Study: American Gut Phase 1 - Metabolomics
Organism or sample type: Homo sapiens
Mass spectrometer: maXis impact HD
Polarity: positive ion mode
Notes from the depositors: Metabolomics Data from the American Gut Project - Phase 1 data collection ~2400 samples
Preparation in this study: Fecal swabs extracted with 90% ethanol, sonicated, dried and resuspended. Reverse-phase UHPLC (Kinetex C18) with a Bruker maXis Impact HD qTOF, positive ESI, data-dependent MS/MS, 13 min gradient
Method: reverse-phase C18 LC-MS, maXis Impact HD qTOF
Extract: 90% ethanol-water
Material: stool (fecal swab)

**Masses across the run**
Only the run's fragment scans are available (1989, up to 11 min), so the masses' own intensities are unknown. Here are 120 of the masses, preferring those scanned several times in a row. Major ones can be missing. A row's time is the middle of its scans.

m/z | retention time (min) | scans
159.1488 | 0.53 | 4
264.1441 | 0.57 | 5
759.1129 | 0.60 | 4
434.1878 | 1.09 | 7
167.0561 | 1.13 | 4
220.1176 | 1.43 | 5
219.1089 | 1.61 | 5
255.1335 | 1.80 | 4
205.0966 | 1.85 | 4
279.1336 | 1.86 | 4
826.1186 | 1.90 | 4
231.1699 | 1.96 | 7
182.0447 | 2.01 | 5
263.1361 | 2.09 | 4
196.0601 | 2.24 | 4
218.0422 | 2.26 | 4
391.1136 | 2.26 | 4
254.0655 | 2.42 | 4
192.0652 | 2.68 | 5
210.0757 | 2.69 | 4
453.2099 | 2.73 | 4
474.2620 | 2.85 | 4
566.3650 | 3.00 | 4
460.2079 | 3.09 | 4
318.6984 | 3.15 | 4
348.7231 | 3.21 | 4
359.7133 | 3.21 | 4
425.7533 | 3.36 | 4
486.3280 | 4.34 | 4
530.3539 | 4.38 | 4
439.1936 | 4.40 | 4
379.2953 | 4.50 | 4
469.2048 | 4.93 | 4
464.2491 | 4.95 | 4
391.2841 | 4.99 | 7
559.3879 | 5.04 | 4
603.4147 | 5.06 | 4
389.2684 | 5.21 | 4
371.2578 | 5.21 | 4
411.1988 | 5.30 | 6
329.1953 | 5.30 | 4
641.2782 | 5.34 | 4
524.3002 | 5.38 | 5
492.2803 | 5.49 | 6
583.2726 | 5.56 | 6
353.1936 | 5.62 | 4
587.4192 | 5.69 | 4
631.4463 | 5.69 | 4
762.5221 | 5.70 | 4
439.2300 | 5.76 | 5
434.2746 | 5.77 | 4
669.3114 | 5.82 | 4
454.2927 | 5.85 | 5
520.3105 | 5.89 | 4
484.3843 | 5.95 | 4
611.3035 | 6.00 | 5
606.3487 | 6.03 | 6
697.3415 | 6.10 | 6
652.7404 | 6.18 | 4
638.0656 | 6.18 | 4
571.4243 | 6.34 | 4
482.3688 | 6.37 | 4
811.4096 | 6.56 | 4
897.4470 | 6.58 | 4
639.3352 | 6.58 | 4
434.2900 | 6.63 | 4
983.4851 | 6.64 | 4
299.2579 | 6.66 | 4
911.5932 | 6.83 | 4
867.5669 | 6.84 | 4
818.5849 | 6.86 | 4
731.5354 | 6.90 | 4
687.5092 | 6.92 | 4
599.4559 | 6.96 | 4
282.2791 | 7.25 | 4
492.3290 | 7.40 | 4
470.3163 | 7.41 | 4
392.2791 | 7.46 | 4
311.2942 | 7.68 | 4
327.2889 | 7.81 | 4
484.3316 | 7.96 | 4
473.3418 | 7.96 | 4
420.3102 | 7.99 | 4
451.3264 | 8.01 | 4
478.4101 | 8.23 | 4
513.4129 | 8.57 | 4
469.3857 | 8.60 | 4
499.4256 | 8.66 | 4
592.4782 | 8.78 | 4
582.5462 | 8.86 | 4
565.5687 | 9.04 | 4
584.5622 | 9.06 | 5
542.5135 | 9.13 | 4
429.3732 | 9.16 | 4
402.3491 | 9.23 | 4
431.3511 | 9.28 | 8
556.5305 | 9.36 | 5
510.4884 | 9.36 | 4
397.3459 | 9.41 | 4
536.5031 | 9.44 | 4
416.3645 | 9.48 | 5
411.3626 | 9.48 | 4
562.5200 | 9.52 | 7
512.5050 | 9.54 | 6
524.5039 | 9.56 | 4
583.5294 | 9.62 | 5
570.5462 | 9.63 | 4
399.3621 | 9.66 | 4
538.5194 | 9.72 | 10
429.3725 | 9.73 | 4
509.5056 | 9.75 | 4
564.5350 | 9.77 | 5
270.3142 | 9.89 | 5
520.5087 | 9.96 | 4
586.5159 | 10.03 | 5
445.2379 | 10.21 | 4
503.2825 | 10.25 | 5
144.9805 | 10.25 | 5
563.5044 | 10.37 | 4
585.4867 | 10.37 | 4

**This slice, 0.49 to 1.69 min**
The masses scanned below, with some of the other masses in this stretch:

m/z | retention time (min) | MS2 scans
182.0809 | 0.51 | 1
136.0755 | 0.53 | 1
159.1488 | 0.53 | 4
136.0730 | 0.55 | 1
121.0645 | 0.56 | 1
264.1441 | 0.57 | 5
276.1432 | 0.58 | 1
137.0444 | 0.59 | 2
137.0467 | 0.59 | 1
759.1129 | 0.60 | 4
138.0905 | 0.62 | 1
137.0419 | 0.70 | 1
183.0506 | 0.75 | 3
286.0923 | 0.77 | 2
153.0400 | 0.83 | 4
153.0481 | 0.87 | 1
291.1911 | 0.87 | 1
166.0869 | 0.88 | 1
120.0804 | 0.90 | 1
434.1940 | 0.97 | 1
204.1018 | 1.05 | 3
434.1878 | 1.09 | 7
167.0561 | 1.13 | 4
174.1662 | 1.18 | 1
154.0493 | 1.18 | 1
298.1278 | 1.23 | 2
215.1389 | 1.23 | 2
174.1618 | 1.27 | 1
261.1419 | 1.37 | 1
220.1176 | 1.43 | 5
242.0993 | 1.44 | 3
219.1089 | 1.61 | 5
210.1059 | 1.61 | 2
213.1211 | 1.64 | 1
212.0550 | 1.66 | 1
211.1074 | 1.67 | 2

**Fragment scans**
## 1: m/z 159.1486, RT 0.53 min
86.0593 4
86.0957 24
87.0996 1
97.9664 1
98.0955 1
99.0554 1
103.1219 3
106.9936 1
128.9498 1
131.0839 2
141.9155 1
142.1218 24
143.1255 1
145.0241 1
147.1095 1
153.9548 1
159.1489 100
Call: Best structure, with high confidence: C3:0 Cadaverine, CCC(=O)NCCCCCN (C8H18N2O, [M+H]+). Likely class: Carboxylic acids and derivatives.
Candidates for C8H18N2O [M+H]+, with the chance of each: C3:0 Cadaverine, CCC(=O)NCCCCCN (0.96) | not listed (0.04)
Peak assignments: 159.1489: C8H19N2O+ precursor | 142.1218: C8H16NO+ (loss of NH3) | 103.1219: C5H15N2+ (loss of C3H4O) | 86.0957: C5H12N+ (loss of C3H7NO) | 86.0593: C4H8NO+ (loss of C4H11N)

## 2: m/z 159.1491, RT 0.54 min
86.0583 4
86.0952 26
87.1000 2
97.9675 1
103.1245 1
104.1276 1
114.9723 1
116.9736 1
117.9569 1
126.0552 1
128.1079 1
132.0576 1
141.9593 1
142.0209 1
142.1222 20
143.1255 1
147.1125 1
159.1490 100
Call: C8H19N2O+; most likely C8H18N2O as [M+H]+. No structure assigned. A better scan would help confirm this.
Candidates for C8H18N2O [M+H]+, with the chance of each: C3:0 Cadaverine, CCC(=O)NCCCCCN (0.16) | not listed (0.84)
Peak assignments: 159.1490: C8H19N2O+ precursor | 142.1222: C8H16NO+ (loss of NH3) | 86.0952: C5H12N+ (loss of C3H7NO)

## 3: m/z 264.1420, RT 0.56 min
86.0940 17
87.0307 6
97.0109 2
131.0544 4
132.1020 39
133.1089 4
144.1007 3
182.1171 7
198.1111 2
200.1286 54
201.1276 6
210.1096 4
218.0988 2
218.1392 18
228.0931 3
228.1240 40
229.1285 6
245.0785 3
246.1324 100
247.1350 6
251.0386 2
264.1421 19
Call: C11H22NO6+; most likely C11H21NO6 as [M+H]+. No structure assigned.
Peak assignments: 264.1421: C11H22NO6+ precursor | 246.1324: C11H20NO5+ (loss of H2O) | 218.1392: C10H20NO4+ (loss of CH2O2) | 200.1286: C10H18NO3+ (loss of CH2O2 + H2O) | 182.1171: C10H16NO2+ | 132.1020: C6H14NO2+ (loss of C5H8O4)

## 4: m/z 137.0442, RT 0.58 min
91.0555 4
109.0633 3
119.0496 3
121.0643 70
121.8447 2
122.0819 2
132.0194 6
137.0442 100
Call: Best ion formula, uncertain: C4H9O5+. A better scan would help confirm this.

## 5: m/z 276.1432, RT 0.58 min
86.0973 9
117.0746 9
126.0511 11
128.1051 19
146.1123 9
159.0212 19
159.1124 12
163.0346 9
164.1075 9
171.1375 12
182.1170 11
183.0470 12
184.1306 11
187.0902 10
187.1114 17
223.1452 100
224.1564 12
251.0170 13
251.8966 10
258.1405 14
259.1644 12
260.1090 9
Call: Best ion formula, uncertain: C12H22NO6+. A better scan would help confirm this. Some main peaks are unassigned, so the spectrum may be mixed.

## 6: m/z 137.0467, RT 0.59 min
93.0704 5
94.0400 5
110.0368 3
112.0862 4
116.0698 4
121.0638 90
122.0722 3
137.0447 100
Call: Ion formula C5H5N4O+; adduct and structure open. A better scan would help confirm this.

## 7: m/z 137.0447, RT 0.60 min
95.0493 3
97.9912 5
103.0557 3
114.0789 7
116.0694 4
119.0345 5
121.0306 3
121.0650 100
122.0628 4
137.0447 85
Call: Ion formula C4H9O5+; adduct and structure open. A better scan would help confirm this. Some main peaks are unassigned, so the spectrum may be mixed.

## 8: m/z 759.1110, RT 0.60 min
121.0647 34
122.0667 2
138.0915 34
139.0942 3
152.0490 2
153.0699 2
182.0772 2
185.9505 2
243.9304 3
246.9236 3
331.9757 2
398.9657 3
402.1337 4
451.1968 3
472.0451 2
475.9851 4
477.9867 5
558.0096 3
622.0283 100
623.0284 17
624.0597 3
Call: Low-mass fragments fit 138.0915 C8H12NO+, 121.0647 C8H9O+.

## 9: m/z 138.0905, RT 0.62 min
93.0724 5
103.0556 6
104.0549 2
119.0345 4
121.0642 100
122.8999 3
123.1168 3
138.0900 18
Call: Ion formula C8H12NO+; adduct and structure open. A better scan would help confirm this.
Peak assignments: 138.0900: C8H12NO+ precursor | 121.0642: C8H9O+ (loss of NH3)

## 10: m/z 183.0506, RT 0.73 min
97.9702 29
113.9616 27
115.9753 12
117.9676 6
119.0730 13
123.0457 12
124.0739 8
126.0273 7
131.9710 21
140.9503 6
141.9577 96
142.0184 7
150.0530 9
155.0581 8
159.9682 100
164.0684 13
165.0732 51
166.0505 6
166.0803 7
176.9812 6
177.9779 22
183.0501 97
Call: Reads as inorganic or metal-containing ion.

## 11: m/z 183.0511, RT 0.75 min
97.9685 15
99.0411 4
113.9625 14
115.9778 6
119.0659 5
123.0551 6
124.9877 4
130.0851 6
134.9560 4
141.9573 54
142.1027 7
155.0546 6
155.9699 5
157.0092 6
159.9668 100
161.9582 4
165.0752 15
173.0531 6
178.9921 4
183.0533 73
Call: Reads as inorganic or metal-containing ion.

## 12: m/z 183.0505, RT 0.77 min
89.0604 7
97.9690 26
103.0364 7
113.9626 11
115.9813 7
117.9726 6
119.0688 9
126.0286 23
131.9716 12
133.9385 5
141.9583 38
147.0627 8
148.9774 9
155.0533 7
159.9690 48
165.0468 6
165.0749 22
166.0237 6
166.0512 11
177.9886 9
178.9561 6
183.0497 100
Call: Best ion formula, uncertain: C6H7N4O3+. A better scan would help confirm this. Some main peaks are unassigned, so the spectrum may be mixed.

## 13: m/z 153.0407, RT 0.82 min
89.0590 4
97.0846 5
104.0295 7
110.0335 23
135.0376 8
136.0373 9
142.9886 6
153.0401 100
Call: Best ion formula, uncertain: C5H5N4O2+.
Candidates for C5H4N4O2 [M+H]+, with the chance of each: Oxypurinol, O=c1nc2[nH][nH]cc-2c(=O)[nH]1 (0.49) | 1-hydroxy-7H-purin-8-one, O=c1nc2ncn(O)cc-2[nH]1 (0.03) | not listed (0.48)
Peak assignments: 153.0401: C5H5N4O2+ precursor | 136.0373: C5H4N4O+• | 110.0335: C4H4N3O+ (loss of HNCO)

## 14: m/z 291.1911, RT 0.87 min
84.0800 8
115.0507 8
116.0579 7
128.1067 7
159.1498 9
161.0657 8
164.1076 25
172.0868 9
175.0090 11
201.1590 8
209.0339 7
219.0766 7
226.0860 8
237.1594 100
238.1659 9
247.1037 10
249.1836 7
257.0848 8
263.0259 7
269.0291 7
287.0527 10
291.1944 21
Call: Tentative formulas, best first: C13H27N2O5+, score 0.16. Mass differences fit 3 H2O to 237.1594. Low-mass fragments fit 128.1067 C7H14NO+, 84.0800 C5H10N+.

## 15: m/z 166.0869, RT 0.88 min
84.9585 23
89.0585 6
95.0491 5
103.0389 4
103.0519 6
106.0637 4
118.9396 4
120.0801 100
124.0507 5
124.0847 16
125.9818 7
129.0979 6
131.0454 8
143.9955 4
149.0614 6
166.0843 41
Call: [M+H]+ of C9H11NO2, probably Phenylalanine, NC(Cc1ccccc1)C(=O)O. A better scan would help confirm this.
Candidates for C9H11NO2 [M+H]+, with the chance of each: Phenylalanine, NC(Cc1ccccc1)C(=O)O (0.77) | not listed (0.23)
Peak assignments: 166.0843: C9H12NO2+ precursor | 120.0801: C8H10N+ phenylalanine immonium | 95.0491: C6H7O+ (loss of C3H5NO)

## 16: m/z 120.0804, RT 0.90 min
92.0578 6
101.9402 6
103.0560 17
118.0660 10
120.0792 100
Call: Ion formula C8H10N+; adduct and structure open.

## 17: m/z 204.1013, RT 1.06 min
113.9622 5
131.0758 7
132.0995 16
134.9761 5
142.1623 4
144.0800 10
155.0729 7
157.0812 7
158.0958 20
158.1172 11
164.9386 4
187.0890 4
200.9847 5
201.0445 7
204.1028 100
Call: Mass differences fit CH2O2 to 158.0958, C2H4O2 to 144.0800. Low-mass fragments fit 158.0958 C11H12N+, 144.0800 C10H10N+.

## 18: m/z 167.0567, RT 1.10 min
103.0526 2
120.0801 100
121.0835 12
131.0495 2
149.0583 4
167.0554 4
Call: Best ion formula, uncertain: C6H7N4O2+. The call may need more than this one scan. Some main peaks are unassigned, so the spectrum may be mixed.

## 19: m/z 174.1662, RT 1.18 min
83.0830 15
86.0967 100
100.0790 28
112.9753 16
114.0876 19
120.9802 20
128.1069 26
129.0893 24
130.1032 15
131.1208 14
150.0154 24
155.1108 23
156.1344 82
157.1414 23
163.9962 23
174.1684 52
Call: No confident match or formula.

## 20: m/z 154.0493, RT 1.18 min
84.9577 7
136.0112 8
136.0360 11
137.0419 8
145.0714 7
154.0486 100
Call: Best ion formula, uncertain: C7H8NO3+.

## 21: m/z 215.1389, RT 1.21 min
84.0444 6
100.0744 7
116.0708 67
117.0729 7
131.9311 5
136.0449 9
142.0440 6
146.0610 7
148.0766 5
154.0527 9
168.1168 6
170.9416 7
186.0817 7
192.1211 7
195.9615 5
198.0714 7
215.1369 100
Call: C10H19N2O3+; most likely C10H18N2O3 as [M+H]+. No structure assigned.
Candidates for C10H18N2O3 [M+H]+, with the chance of each: Valylproline, CC(C)C(N)C(=O)N1CCCC1C(=O)O (0.25) | not listed (0.75)
Peak assignments: 215.1369: C10H19N2O3+ precursor | 116.0708: C5H10NO2+ (loss of C5H9NO) | 100.0744: C5H10NO+ (loss of C5H9NO2) | 84.0444: C4H6NO+ (loss of C6H13NO2)

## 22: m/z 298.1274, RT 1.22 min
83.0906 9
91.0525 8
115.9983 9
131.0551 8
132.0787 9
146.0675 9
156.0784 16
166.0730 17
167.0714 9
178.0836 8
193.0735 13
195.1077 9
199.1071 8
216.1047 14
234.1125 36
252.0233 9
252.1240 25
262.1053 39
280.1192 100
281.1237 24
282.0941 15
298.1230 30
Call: Best ion formula, uncertain: C14H20NO6+. A better scan would help confirm this.

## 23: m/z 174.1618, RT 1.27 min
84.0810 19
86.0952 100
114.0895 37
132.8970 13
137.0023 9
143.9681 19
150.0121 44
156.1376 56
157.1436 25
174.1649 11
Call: Low-mass fragments fit 84.0810 C5H10N+. Commonly read as 84.0810 (lysine or pipecolate immonium), though other structures fit.

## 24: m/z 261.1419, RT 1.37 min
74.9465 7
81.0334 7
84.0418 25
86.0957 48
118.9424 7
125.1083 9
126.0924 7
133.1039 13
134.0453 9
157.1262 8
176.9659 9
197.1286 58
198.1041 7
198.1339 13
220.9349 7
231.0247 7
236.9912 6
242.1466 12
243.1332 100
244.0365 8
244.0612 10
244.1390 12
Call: Low-mass fragments fit 86.0957 C5H12N+. Commonly read as 86.0957 (leucine or isoleucine immonium), though other structures fit.

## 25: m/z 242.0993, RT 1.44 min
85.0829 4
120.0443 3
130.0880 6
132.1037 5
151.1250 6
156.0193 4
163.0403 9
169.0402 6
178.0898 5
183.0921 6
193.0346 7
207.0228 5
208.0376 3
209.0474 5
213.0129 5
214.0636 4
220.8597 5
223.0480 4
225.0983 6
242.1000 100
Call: Best ion formula, uncertain: C9H17NNaO5+. This ion alone may not settle the call.

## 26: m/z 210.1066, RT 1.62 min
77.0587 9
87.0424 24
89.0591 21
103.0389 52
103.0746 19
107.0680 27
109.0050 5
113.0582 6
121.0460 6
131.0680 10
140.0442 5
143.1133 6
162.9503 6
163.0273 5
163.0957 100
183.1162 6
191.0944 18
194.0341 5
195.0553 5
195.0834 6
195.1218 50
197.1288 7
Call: Low-mass fragments fit 103.0389 C4H7O3+, 77.0587 C3H9O2+.

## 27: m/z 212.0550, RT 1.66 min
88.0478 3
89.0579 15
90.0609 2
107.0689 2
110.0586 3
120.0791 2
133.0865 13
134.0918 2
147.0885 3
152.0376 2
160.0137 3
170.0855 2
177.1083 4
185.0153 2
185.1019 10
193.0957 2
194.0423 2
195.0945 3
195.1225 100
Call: Best ion formula, uncertain: C9H10NO5+. The call may need more than this one scan. Some main peaks are unassigned, so the spectrum may be mixed.

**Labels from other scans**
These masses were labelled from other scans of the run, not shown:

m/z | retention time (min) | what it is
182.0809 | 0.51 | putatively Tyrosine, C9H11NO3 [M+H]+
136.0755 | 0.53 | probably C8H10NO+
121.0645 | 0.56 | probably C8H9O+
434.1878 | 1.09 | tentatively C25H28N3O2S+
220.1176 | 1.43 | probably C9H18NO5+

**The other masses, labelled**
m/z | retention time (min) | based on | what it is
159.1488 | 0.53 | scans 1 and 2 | C3:0 Cadaverine, C8H18N2O [M+H]+
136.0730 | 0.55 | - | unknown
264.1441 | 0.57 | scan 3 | probably C11H21NO6 [M+H]+
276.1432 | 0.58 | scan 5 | tentatively C12H22NO6+ (the spectrum may be mixed)
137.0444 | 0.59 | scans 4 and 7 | tentatively C4H9O5+
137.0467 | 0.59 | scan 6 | probably C5H5N4O+
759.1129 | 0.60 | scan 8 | unknown
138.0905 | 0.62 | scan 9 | probably C8H12NO+
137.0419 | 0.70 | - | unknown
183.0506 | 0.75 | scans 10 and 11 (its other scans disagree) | probably an inorganic or metal-containing ion
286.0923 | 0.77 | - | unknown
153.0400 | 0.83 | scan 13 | tentatively C5H5N4O2+
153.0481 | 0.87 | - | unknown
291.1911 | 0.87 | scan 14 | unknown
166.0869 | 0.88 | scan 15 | likely Phenylalanine, C9H11NO2 [M+H]+
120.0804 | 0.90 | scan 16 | probably C8H10N+
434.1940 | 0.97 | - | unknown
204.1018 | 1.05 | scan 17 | unknown
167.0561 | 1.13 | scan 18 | tentatively C6H7N4O2+ (the spectrum may be mixed)
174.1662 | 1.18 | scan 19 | unknown
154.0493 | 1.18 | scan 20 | tentatively C7H8NO3+
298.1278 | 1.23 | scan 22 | tentatively C14H20NO6+
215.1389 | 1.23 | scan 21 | probably C10H18N2O3 [M+H]+
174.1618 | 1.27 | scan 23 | unknown
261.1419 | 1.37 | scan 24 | unknown
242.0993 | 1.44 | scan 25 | tentatively C9H17NNaO5+
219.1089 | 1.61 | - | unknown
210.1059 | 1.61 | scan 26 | unknown
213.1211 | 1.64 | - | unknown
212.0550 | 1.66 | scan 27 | tentatively C9H10NO5+ (the spectrum may be mixed)
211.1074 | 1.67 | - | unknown